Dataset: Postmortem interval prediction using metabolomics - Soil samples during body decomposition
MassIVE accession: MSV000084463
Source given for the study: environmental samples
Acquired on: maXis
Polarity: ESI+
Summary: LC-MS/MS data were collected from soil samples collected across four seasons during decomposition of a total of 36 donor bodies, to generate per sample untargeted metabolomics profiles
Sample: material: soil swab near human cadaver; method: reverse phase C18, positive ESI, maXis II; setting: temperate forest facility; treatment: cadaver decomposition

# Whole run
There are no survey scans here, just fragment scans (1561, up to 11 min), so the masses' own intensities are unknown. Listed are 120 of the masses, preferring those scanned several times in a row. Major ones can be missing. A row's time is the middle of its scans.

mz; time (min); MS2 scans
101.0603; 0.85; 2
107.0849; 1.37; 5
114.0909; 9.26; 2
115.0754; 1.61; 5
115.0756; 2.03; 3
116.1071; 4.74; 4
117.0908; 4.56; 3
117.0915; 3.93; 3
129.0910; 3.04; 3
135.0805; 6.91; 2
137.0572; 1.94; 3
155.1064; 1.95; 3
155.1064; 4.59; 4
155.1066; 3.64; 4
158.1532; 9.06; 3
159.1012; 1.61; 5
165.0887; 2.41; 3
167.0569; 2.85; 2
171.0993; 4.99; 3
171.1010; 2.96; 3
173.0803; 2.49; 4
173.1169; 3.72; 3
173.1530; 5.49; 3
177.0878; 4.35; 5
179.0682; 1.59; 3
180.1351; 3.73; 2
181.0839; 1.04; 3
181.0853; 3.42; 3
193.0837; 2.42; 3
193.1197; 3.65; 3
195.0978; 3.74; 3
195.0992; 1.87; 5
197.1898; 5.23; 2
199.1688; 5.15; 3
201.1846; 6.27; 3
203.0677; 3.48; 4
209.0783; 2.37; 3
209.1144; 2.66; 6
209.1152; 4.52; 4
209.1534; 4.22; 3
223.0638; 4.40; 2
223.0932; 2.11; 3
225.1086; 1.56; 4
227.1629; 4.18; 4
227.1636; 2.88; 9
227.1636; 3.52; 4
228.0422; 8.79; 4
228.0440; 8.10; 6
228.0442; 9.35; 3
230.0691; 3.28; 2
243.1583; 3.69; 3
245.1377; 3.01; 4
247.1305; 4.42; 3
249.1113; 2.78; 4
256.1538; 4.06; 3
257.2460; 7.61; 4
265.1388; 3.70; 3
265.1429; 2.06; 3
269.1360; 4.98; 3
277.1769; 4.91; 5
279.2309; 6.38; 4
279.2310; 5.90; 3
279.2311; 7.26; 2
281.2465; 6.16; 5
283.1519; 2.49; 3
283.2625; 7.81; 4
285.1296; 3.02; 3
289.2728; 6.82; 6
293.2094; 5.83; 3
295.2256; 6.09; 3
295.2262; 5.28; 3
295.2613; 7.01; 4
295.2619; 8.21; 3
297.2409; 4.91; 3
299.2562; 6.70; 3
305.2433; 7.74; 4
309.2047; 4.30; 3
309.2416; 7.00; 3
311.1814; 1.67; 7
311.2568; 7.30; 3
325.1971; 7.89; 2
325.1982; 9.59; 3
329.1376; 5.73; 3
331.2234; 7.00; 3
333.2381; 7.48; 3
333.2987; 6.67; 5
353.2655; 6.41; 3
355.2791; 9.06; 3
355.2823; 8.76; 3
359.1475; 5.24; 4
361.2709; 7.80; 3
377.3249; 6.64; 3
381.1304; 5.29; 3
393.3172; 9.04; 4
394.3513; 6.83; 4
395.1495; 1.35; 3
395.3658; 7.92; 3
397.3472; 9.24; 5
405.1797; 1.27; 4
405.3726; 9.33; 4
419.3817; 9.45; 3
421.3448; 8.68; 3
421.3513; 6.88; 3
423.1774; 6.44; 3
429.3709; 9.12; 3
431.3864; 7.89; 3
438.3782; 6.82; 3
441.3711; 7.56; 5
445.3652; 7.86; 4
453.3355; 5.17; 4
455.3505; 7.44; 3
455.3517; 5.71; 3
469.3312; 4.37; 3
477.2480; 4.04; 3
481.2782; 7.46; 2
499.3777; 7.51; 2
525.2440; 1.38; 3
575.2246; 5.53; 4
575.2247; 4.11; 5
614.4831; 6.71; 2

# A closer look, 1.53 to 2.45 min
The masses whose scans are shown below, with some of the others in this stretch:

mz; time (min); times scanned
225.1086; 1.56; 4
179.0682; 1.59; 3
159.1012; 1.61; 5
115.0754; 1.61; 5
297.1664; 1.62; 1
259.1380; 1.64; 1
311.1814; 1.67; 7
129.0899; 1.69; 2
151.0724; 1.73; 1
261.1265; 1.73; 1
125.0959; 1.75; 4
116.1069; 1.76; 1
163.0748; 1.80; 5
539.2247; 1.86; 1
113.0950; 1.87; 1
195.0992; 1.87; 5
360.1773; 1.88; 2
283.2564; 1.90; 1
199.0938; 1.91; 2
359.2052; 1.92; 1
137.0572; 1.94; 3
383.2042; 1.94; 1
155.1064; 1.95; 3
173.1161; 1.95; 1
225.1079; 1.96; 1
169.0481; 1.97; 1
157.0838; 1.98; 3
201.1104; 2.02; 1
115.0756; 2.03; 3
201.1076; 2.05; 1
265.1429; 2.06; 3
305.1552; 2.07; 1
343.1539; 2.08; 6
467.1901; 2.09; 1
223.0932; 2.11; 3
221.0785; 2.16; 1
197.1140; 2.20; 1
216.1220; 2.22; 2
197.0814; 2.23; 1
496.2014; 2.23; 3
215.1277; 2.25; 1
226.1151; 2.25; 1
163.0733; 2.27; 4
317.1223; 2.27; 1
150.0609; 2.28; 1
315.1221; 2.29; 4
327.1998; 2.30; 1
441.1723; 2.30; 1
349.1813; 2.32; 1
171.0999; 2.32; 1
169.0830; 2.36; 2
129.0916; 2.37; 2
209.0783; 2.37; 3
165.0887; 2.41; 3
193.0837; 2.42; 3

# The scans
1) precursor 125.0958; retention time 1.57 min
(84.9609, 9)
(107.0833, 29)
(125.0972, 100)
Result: Likely formula C8H12O ([M+H]+, ion C8H13O+).

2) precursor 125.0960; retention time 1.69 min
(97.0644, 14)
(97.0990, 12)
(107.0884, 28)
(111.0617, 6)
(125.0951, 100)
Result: Likely formula C8H12O ([M+H]+, ion C8H13O+).

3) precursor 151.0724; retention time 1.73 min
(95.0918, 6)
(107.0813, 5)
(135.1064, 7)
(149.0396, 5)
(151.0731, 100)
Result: Tentative composition C7H12NaO2+. This ion alone may not settle the call.

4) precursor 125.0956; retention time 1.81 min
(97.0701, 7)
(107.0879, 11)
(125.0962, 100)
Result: Ion formula C8H13O+; adduct and structure open. This scan alone may not settle the call.

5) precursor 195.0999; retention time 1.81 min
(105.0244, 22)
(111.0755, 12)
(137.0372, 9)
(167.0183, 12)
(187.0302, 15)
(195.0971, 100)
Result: Tentative composition C9H16NaO3+. This scan alone may not settle the call.

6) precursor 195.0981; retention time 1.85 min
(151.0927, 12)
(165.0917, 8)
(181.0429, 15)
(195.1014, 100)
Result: Tentative composition C9H16NaO3+. This scan alone may not settle the call.

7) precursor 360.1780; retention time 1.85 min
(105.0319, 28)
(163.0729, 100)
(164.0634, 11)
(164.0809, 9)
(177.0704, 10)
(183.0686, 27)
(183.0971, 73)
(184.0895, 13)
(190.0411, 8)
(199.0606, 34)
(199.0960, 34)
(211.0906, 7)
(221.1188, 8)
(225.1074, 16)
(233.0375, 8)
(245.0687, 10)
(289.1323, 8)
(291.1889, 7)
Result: Tentative composition C20H26NO5+. Much of the strong signal is not assigned to this ion.

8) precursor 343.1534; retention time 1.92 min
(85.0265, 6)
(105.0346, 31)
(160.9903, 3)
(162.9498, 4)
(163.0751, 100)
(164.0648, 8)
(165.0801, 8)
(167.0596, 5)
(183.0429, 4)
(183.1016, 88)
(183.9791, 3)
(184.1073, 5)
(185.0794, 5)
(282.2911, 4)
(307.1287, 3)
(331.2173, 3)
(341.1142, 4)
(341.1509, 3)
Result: Tentatively Di(propylene glycol) dibenzoate, CC(COCC(C)OC(=O)c1ccccc1)OC(=O)c1ccccc1 (C20H22O5, [M+H]+). Estimated probability 0.54. Class: Benzene and substituted derivatives. This scan alone may not settle the call.
Peak formulas, by exact mass:
85.0265 C4H5O2+
105.0346 C7H5O+
163.0751 C10H11O2+
183.0429 C12H7O2+
183.1016 C10H15O3+
185.0794 C9H13O4+
Possible structures for C20H22O5 [M+H]+ (probability):
Di(propylene glycol) dibenzoate, CC(COCC(C)OC(=O)c1ccccc1)OC(=O)c1ccccc1: 54%
2-(2-benzoyloxypropoxy)propyl benzoate, CC(COC(=O)c1ccccc1)OCC(C)OC(=O)c1ccccc1: 18%
3-(3-benzoyloxypropoxy)propyl benzoate, O=C(OCCCOCCCOC(=O)c1ccccc1)c1ccccc1: 6%
2-(1-benzoyloxypropan-2-yloxy)propyl benzoate, CC(COC(=O)c1ccccc1)OC(C)COC(=O)c1ccccc1: 6%
not listed: 16%

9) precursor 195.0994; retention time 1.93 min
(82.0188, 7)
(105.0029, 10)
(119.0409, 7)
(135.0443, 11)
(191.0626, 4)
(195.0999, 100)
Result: Tentative composition C9H16NaO3+. This scan alone may not settle the call.

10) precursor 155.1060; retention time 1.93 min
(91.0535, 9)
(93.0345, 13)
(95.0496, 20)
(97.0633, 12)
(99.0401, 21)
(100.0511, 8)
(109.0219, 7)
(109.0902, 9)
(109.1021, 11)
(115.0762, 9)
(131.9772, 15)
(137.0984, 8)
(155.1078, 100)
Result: Likely formula C9H14O2 ([M+H]+, ion C9H15O2+). Estimated probability 0.82.
Peak formulas, by exact mass:
91.0535 C7H7+
93.0345 C6H5O+
95.0496 C6H7O+
97.0633 C6H9O+
109.1021 C8H13+
115.0762 C6H11O2+
155.1078 precursor
Possible structures for C9H14O2 [M+H]+ (probability):
5-pentyl-3H-furan-2-one, CCCCCC1=CCC(=O)O1: 29%
4-Oxo-2-nonenal, CCCCCC(=O)C=CC=O: 16%
2,6-diethyl-2,3-dihydropyran-4-one, CCC1=CC(=O)CC(CC)O1: 8%
not listed: 47%

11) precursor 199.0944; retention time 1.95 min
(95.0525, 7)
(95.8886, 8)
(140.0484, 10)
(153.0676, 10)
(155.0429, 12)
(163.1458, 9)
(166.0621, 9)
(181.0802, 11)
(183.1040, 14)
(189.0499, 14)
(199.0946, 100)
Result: Tentative composition C10H15O4+. This scan alone may not settle the call.

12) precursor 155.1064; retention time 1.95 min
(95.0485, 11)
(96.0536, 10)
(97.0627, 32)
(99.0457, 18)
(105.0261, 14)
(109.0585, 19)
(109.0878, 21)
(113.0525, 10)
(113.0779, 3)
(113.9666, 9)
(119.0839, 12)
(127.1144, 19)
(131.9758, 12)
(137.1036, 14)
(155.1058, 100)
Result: Tentative composition C9H15O2+.

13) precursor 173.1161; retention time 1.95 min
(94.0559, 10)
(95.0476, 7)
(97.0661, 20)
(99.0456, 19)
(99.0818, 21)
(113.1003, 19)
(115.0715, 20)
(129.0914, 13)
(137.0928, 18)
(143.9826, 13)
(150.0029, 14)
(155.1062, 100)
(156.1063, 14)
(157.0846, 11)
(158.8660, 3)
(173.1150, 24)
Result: Likely formula C9H16O3 ([M+H]+, ion C9H17O3+). Estimated probability 0.90.
Peak formulas, by exact mass:
95.0476 C6H7O+
97.0661 C6H9O+
99.0456 C5H7O2+
99.0818 C6H11O+
129.0914 C7H13O2+
155.1062 C9H15O2+
157.0846 C8H13O3+

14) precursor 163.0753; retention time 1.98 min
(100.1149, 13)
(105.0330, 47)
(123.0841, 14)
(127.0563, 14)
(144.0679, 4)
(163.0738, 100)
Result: Tentative composition C10H11O2+. May be an in-source fragment. Estimated probability 0.64.
Peak formulas, by exact mass:
105.0330 C7H5O+
163.0738 precursor

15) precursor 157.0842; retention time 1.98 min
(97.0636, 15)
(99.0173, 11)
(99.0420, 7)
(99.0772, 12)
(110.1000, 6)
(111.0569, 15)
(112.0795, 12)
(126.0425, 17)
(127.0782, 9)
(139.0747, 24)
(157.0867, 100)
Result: Ion formula C8H13O3+; adduct and structure open. This scan alone may not settle the call.

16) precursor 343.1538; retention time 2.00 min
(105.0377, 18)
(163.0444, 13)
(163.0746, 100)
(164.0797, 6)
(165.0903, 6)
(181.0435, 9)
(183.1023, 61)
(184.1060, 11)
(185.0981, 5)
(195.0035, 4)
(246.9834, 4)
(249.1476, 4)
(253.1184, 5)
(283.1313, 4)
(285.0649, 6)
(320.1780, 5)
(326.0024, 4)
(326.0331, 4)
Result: [M+H]+ of C20H22O5; a weak lead is Di(propylene glycol) dibenzoate, CC(COCC(C)OC(=O)c1ccccc1)OC(=O)c1ccccc1 or something close to it. Estimated probability 0.58.
Peak formulas, by exact mass:
163.0746 C10H11O2+
165.0903 C10H13O2+
183.1023 C10H15O3+
185.0981 C13H13O+
283.1313 C18H19O3+
Possible structures for C20H22O5 [M+H]+ (probability):
Di(propylene glycol) dibenzoate, CC(COCC(C)OC(=O)c1ccccc1)OC(=O)c1ccccc1: 29%
2-(2-benzoyloxypropoxy)propyl benzoate, CC(COC(=O)c1ccccc1)OCC(C)OC(=O)c1ccccc1: 20%
3-(3-benzoyloxypropoxy)propyl benzoate, O=C(OCCCOCCCOC(=O)c1ccccc1)c1ccccc1: 10%
3-(2-benzoyloxypropoxy)propyl benzoate, CC(COCCCOC(=O)c1ccccc1)OC(=O)c1ccccc1: 4%
not listed: 37%

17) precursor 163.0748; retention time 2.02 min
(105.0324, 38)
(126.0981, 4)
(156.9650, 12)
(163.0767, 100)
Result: Tentative composition C10H11O2+. May be an in-source fragment. Estimated probability 0.89.
Peak formulas, by exact mass:
105.0324 C7H5O+
163.0767 precursor

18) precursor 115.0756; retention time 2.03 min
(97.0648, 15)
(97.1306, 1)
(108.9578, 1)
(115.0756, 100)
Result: Likely formula C6H10O2 ([M+H]+, ion C6H11O2+). Estimated probability 0.85.
Peak formulas, by exact mass:
97.0648 C6H9O+
115.0756 precursor
Possible structures for C6H10O2 [M+H]+ (probability):
Gamma-Caprolactone, CCC1CCC(=O)O1: 26%
not listed: 74%

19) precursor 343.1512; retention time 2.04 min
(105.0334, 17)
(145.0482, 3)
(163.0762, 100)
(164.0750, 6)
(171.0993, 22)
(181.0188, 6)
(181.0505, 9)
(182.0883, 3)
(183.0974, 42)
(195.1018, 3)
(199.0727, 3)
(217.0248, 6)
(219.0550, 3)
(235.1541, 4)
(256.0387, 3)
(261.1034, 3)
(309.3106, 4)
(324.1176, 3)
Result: [M+H]+ of C20H22O5; a weak lead is Di(propylene glycol) dibenzoate, CC(COCC(C)OC(=O)c1ccccc1)OC(=O)c1ccccc1 or something close to it. Estimated probability 0.58.
Peak formulas, by exact mass:
105.0334 C7H5O+
163.0762 C10H11O2+
181.0505 C9H9O4+
Possible structures for C20H22O5 [M+H]+ (probability):
Di(propylene glycol) dibenzoate, CC(COCC(C)OC(=O)c1ccccc1)OC(=O)c1ccccc1: 29%
2-(2-benzoyloxypropoxy)propyl benzoate, CC(COC(=O)c1ccccc1)OCC(C)OC(=O)c1ccccc1: 20%
3-(3-benzoyloxypropoxy)propyl benzoate, O=C(OCCCOCCCOC(=O)c1ccccc1)c1ccccc1: 10%
3-(2-benzoyloxypropoxy)propyl benzoate, CC(COCCCOC(=O)c1ccccc1)OC(=O)c1ccccc1: 4%
not listed: 37%

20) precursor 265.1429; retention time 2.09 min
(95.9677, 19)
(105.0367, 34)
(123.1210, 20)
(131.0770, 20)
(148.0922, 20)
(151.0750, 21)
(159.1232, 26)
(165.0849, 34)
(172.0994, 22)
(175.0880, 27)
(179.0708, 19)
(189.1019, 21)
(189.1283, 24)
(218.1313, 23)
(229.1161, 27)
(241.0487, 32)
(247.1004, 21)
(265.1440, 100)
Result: Tentative composition C15H21O4+. This scan alone may not settle the call. Much of the strong signal is not assigned to this ion.

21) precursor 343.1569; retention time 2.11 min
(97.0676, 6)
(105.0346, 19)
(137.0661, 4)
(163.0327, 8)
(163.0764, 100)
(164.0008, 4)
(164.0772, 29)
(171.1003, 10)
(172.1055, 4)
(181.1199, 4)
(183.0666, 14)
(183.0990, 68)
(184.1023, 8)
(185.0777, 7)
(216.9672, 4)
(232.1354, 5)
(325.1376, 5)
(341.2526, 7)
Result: Tentatively Di(propylene glycol) dibenzoate, CC(COCC(C)OC(=O)c1ccccc1)OC(=O)c1ccccc1 (C20H22O5, [M+H]+). Estimated probability 0.53. Class: Benzene and substituted derivatives.
Peak formulas, by exact mass:
105.0346 C7H5O+
163.0764 C10H11O2+
171.1003 C9H15O3+
183.0666 C9H11O4+
Possible structures for C20H22O5 [M+H]+ (probability):
Di(propylene glycol) dibenzoate, CC(COCC(C)OC(=O)c1ccccc1)OC(=O)c1ccccc1: 53%
2-(2-benzoyloxypropoxy)propyl benzoate, CC(COC(=O)c1ccccc1)OCC(C)OC(=O)c1ccccc1: 20%
3-(3-benzoyloxypropoxy)propyl benzoate, O=C(OCCCOCCCOC(=O)c1ccccc1)c1ccccc1: 6%
2-(1-benzoyloxypropan-2-yloxy)propyl benzoate, CC(COC(=O)c1ccccc1)OC(C)COC(=O)c1ccccc1: 6%
not listed: 15%

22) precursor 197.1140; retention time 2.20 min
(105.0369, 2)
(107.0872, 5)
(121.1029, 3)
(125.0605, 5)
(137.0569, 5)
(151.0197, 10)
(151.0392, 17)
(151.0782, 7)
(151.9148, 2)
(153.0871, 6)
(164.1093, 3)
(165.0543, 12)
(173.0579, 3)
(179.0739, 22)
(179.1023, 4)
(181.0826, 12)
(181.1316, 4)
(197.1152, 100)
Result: Fragments with one fitting formula: 121.1029 C9H13+, 107.0872 C8H11+. Formula: undetermined. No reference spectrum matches.

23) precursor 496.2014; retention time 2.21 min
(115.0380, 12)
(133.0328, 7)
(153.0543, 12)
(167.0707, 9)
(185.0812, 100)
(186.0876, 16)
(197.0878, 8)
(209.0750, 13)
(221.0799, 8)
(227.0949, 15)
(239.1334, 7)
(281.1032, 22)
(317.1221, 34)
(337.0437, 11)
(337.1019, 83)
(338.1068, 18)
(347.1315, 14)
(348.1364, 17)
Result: Tentative composition C20H34NO13+. Estimated probability 0.87.
Peak formulas, by exact mass:
115.0380 C5H7O3+
153.0543 C8H9O3+
167.0707 C9H11O3+
185.0812 C9H13O4+
221.0799 C12H13O4+
317.1221 C14H21O8+
337.0437 C11H13O12+
347.1315 C15H23O9+

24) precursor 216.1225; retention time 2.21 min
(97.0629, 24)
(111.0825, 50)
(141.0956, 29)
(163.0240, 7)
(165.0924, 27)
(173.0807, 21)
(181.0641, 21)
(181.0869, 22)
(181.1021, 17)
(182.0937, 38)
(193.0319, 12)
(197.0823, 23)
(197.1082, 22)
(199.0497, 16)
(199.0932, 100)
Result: Tentative composition C10H18NO4+. This scan alone may not settle the call.

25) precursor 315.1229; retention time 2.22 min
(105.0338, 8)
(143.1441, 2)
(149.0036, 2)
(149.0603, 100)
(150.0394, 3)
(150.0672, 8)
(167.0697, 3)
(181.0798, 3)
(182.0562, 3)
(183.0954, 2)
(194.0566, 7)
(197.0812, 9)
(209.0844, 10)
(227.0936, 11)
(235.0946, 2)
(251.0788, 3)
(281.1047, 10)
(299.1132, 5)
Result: Tentative composition C18H19O5+. Estimated probability 0.57.
Peak formulas, by exact mass:
105.0338 C7H5O+
149.0603 C9H9O2+
197.0812 C10H13O4+
227.0936 C11H15O5+
Possible structures for C18H18O5 [M+H]+ (probability):
Diethylene glycol dibenzoate, O=C(OCCOCCOC(=O)c1ccccc1)c1ccccc1: 43%
not listed: 57%

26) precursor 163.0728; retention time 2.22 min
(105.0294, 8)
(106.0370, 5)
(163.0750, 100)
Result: Ion formula C10H11O2+; adduct and structure open. This scan alone may not settle the call.

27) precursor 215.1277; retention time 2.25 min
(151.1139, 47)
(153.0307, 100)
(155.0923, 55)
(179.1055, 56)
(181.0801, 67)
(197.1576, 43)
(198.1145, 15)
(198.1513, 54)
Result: Neutral losses: 2 H2O to 179.1055, CH2O2 + H2O to 151.1139. Formula: undetermined. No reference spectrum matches.

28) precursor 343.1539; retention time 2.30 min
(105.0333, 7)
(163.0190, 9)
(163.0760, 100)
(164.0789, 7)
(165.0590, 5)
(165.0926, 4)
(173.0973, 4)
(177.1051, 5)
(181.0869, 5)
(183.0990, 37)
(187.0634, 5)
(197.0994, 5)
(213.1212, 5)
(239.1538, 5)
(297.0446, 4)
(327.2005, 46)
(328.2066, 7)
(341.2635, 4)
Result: [M+H]+ of C20H22O5, probably Di(propylene glycol) dibenzoate, CC(COCC(C)OC(=O)c1ccccc1)OC(=O)c1ccccc1. Estimated probability 0.80.
Peak formulas, by exact mass:
105.0333 C7H5O+ benzoyl
163.0760 C10H11O2+
165.0926 C10H13O2+
173.0973 C12H13O+
181.0869 C10H13O3+
Possible structures for C20H22O5 [M+H]+ (probability):
Di(propylene glycol) dibenzoate, CC(COCC(C)OC(=O)c1ccccc1)OC(=O)c1ccccc1: 80%
not listed: 20%

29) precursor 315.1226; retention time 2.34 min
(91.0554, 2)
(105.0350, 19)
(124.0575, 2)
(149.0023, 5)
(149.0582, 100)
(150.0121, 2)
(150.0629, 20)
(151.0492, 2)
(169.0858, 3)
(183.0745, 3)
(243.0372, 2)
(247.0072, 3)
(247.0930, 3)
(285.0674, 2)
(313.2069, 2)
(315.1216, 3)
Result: Tentative composition C18H19O5+. This scan alone may not settle the call. Estimated probability 0.73.
Peak formulas, by exact mass:
105.0350 C7H5O+
149.0582 C9H9O2+
315.1216 precursor
Possible structures for C18H18O5 [M+H]+ (probability):
Diethylene glycol dibenzoate, O=C(OCCOCCOC(=O)c1ccccc1)c1ccccc1: 13%
not listed: 87%

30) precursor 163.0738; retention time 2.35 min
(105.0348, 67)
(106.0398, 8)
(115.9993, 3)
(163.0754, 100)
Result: Tentative composition C10H11O2+. May be an in-source fragment. Estimated probability 0.54.
Peak formulas, by exact mass:
105.0348 C7H5O+
163.0754 precursor

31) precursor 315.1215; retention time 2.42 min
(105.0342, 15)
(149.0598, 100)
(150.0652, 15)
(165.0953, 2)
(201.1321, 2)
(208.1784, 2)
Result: [M+H]+ of C18H18O5, probably Diethylene glycol dibenzoate, O=C(OCCOCCOC(=O)c1ccccc1)c1ccccc1. This scan alone may not settle the call. Estimated probability 0.82.
Peak formulas, by exact mass:
105.0342 C7H5O+ benzoyl
149.0598 C9H9O2+
Possible structures for C18H18O5 [M+H]+ (probability):
Diethylene glycol dibenzoate, O=C(OCCOCCOC(=O)c1ccccc1)c1ccccc1: 82%
not listed: 18%

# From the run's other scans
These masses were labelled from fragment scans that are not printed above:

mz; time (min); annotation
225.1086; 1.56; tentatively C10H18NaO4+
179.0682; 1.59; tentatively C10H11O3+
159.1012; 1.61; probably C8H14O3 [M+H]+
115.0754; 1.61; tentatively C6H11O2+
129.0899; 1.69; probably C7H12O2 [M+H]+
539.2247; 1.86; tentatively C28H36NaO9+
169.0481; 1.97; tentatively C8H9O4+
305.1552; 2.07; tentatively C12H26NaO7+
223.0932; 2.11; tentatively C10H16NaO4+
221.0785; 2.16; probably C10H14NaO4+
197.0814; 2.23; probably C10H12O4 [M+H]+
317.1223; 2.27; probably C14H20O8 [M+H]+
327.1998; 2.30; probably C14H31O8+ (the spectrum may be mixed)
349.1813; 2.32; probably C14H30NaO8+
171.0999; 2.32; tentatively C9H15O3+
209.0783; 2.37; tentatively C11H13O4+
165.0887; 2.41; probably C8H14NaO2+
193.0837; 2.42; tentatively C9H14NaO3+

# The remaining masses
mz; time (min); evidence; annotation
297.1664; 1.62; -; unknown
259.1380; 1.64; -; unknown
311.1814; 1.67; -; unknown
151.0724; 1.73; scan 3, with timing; probably [M+Na]+ of the molecule that gives 129.0899 (C7H12O2)
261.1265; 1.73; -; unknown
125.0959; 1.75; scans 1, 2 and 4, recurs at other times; probably C8H12O [M+H]+ (perhaps background, or a peak's tail)
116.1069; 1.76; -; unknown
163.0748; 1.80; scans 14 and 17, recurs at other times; tentatively C10H11O2+ (perhaps background, or a peak's tail)
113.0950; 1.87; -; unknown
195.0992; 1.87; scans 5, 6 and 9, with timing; probably [M+Na]+ of the molecule that gives 173.1161 (C9H16O3)
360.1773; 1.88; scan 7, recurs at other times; tentatively C20H26NO5+ (the spectrum may be mixed) (perhaps background, or a peak's tail)
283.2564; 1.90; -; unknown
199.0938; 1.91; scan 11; tentatively C10H15O4+
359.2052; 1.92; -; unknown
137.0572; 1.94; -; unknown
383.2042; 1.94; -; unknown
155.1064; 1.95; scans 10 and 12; probably C9H14O2 [M+H]+
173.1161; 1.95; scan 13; probably C9H16O3 [M+H]+
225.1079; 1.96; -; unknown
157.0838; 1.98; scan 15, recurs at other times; probably C8H13O3+ (perhaps background, or a peak's tail)
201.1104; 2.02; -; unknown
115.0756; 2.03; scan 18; probably C6H10O2 [M+H]+
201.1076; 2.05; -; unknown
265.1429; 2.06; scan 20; tentatively C15H21O4+ (the spectrum may be mixed)
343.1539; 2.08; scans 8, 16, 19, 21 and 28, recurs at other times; likely Di(propylene glycol) dibenzoate, C20H22O5 [M+H]+, usually a lab contaminant (perhaps background, or a peak's tail)
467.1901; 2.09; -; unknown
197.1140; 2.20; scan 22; unknown
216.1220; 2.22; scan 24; tentatively C10H18NO4+
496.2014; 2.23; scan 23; tentatively C20H34NO13+
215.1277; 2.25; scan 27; unknown
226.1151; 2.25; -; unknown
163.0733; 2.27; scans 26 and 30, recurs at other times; probably C10H11O2+ (perhaps background, or a peak's tail)
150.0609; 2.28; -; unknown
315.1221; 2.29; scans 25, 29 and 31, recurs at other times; likely Diethylene glycol dibenzoate, C18H18O5 [M+H]+, usually a lab contaminant (perhaps background, or a peak's tail)
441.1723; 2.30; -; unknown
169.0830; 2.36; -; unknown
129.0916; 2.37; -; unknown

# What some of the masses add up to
- At 1.69 min, 2 masses probably come from one molecule, C7H12O2: 129.0899 [M+H]+ and 151.0724 [M+Na]+.
- At 1.95 min, 2 masses probably come from one molecule, C9H16O3: 173.1161 [M+H]+ and 195.0992 [M+Na]+.